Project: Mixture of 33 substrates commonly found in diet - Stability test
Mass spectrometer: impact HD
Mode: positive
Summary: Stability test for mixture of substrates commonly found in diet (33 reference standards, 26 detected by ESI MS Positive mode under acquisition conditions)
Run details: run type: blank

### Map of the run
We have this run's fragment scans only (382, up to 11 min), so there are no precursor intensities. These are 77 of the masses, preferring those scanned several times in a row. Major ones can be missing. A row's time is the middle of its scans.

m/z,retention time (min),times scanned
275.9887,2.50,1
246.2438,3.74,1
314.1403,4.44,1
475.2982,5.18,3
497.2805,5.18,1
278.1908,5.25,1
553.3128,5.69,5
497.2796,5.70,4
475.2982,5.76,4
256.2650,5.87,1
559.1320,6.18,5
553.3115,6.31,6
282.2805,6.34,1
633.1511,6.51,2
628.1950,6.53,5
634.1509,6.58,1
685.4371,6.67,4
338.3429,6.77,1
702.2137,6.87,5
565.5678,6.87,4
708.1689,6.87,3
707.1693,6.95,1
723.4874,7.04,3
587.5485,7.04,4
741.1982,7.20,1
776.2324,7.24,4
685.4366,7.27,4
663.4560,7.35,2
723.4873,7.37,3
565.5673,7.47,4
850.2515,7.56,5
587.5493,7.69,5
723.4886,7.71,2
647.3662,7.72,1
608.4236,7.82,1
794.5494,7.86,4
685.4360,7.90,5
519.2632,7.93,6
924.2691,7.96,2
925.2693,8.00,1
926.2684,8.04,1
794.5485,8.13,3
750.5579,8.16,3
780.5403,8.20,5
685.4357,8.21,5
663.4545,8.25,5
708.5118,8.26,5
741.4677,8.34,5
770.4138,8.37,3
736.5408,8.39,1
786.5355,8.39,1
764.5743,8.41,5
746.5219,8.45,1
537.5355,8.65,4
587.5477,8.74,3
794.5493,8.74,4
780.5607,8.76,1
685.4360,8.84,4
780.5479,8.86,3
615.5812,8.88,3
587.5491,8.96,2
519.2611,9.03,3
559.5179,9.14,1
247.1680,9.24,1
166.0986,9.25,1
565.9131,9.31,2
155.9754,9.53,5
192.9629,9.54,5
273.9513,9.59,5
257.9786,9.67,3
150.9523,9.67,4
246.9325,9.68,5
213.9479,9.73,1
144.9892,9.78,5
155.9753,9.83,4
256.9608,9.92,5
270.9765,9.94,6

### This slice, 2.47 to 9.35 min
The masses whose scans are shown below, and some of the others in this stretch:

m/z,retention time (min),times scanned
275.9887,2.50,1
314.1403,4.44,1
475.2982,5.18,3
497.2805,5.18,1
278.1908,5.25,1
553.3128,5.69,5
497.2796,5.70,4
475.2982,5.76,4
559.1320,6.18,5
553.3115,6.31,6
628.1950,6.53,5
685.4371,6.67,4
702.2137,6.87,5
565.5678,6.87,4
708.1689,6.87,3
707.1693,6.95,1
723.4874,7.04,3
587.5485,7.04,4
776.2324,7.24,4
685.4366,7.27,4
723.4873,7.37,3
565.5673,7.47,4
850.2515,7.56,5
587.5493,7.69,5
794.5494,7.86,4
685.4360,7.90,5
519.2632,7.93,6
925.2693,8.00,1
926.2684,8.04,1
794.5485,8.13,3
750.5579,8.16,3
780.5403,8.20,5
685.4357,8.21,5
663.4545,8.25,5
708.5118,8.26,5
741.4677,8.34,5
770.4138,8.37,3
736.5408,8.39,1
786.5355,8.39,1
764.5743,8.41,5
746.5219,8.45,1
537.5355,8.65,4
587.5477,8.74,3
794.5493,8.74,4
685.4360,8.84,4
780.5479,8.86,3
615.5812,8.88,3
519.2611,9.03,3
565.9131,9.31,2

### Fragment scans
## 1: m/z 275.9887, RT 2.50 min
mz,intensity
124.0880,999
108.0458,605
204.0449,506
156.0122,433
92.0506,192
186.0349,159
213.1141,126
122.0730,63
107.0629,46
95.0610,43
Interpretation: Best ion formula, uncertain: C9H7N3NaO2S2+. Another ion of the same compound would help confirm this. Some main peaks are unassigned, so the spectrum may be mixed.

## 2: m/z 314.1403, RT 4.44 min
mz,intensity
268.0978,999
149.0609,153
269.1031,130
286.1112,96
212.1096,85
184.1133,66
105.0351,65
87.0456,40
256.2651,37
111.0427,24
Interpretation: [M+H]+ of C18H19NO4; best candidate, uncertain: Coumarin 314, CCOC(=O)c1cc2cc3c4c(c2oc1=O)CCCN4CCC3. Estimated probability 0.56. Likely class: Coumarins and derivatives.
Chance of each structure for C18H19NO4 [M+H]+: Coumarin 314, CCOC(=O)c1cc2cc3c4c(c2oc1=O)CCCN4CCC3, p=56%; not listed, p=44%

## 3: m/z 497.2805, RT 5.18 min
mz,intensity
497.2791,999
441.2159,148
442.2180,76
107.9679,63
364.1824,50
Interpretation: Ion formula C28H43NaO4P+; adduct and structure open. Another ion of the same compound would help confirm this.

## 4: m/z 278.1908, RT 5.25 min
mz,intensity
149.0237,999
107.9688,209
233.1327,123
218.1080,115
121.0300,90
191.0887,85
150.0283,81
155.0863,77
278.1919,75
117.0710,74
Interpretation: Ion formula C20H24N+; adduct and structure open. Some main peaks are unassigned, so the spectrum may be mixed.

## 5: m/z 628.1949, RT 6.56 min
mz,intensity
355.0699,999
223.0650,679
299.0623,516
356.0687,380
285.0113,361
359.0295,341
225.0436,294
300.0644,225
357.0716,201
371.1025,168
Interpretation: Reads as siloxane background ion. Estimated probability 0.95.

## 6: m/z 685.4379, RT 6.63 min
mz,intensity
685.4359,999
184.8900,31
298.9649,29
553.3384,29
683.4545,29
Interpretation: Best ion formula, uncertain: C42H63NaO4P+. Another ion of the same compound would help confirm this.

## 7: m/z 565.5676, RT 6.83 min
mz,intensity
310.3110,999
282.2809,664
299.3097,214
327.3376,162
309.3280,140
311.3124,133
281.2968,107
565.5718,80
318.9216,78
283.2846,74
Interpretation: [M+H]+ of C36H72N2O2; probably N-[2-(hexadecanoylamino)ethyl]octadecanamide, CCCCCCCCCCCCCCCCCC(=O)NCCNC(=O)CCCCCCCCCCCCCCC or a near isomer. Estimated probability 0.73. Likely class: Fatty Acyls.

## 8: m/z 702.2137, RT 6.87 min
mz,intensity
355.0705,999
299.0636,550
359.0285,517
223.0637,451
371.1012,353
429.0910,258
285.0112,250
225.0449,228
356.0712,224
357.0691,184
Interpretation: Reads as siloxane background ion. Estimated probability 0.95.

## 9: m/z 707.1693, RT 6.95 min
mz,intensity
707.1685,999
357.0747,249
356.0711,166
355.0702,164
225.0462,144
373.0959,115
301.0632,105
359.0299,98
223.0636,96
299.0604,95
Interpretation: Reads as siloxane background ion. This scan alone may not settle the call. Estimated probability 0.93.

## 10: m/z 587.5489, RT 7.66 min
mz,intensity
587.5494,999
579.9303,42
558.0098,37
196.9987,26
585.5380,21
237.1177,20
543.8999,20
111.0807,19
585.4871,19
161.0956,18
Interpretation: Best ion formula, uncertain: C36H72N2NaO2+. Another ion of the same compound would help confirm this.

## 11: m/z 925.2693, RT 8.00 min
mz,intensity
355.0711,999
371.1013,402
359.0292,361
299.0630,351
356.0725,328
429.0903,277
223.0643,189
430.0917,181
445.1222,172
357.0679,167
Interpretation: Reads as siloxane background ion. Estimated probability 0.95.

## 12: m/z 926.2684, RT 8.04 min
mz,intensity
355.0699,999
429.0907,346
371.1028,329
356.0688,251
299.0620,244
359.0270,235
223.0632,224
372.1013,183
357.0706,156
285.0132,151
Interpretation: Reads as siloxane background ion. Estimated probability 0.95.

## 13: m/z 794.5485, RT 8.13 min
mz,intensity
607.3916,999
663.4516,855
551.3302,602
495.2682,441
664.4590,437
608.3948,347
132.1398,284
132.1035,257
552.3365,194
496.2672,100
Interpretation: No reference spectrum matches. Formula: undetermined.

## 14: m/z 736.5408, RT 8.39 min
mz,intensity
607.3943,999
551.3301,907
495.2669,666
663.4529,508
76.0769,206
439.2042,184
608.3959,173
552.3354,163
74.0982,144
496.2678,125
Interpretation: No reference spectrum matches. Formula: undetermined.

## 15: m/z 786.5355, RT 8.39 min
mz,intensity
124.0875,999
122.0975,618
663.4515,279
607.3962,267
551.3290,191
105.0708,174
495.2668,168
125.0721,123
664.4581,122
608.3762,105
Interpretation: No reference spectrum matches. Formula: undetermined.

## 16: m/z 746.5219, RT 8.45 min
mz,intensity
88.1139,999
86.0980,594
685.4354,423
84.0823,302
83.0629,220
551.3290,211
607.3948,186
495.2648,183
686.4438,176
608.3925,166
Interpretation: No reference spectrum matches. Formula: undetermined.

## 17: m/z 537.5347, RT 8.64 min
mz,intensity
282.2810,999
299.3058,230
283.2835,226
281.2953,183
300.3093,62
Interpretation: [M+H]+ of C34H68N2O2; a weak lead is N-[2-(hexadecanoylamino)ethyl]hexadecanamide, CCCCCCCCCCCCCCCC(=O)NCCNC(=O)CCCCCCCCCCCCCCC or something close to it. Estimated probability 0.68.

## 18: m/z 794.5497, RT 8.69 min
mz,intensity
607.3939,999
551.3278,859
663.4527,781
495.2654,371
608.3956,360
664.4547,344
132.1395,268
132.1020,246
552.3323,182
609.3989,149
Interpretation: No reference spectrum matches. Formula: undetermined.

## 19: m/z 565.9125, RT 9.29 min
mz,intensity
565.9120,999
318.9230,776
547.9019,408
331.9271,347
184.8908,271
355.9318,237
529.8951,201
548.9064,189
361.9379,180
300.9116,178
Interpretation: Reads as inorganic or metal-containing ion. Estimated probability 0.80.

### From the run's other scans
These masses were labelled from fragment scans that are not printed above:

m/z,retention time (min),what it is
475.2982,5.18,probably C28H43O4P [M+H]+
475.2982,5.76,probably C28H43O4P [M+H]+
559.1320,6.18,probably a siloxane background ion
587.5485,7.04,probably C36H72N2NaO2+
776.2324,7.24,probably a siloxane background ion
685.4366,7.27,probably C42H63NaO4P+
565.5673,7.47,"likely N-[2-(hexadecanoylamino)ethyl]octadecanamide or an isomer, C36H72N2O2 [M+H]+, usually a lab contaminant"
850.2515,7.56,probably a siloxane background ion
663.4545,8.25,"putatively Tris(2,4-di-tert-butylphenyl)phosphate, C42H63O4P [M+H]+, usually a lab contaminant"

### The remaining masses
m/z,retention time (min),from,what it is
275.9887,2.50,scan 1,tentatively C9H7N3NaO2S2+ (the spectrum may be mixed)
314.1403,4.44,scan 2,"tentatively Coumarin 314, C18H19NO4 [M+H]+, usually a lab contaminant"
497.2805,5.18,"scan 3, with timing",probably [M+Na]+ of the molecule that gives 475.2982 (C28H43O4P)
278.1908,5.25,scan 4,probably C20H24N+ (the spectrum may be mixed)
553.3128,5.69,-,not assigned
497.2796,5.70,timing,probably [M+Na]+ of the molecule that gives 475.2982 (C28H43O4P)
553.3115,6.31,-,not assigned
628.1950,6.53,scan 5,probably a siloxane background ion
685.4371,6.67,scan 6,tentatively C42H63NaO4P+
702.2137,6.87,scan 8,probably a siloxane background ion
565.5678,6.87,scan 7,"likely N-[2-(hexadecanoylamino)ethyl]octadecanamide or an isomer, C36H72N2O2 [M+H]+, usually a lab contaminant"
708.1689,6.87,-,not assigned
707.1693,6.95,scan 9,probably a siloxane background ion
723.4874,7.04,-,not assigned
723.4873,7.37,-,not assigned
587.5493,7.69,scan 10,tentatively C36H72N2NaO2+
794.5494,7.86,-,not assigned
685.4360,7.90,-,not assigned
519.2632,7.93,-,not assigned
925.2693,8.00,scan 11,probably a siloxane background ion
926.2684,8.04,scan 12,probably a siloxane background ion
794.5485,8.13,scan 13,not assigned
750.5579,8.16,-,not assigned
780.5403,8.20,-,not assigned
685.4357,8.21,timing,"probably [M+Na]+ of the molecule that gives 663.4545 (putatively Tris(2,4-di-tert-butylphenyl)phosphate), usually a lab contaminant"
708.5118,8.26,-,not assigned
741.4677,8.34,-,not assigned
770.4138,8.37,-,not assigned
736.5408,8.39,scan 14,not assigned
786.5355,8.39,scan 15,not assigned
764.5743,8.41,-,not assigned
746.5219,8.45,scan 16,not assigned
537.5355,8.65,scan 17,"tentatively N-[2-(hexadecanoylamino)ethyl]hexadecanamide or an isomer, C34H68N2O2 [M+H]+, usually a lab contaminant"
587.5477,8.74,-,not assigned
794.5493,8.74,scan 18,not assigned
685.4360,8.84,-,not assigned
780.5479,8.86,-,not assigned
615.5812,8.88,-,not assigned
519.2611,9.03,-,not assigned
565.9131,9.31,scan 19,probably an inorganic or metal-containing ion

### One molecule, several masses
- At 5.18 min, 2 masses probably come from one molecule, C28H43O4P: 475.2982 [M+H]+ and 497.2805 [M+Na]+.
- At 5.76 min, 2 masses probably come from one molecule, C28H43O4P: 475.2982 [M+H]+ and 497.2796 [M+Na]+.
- At 8.25 min, 2 masses probably come from one molecule, putatively Tris(2,4-di-tert-butylphenyl)phosphate (C42H63O4P), usually a lab contaminant: 663.4545 [M+H]+ and 685.4357 [M+Na]+.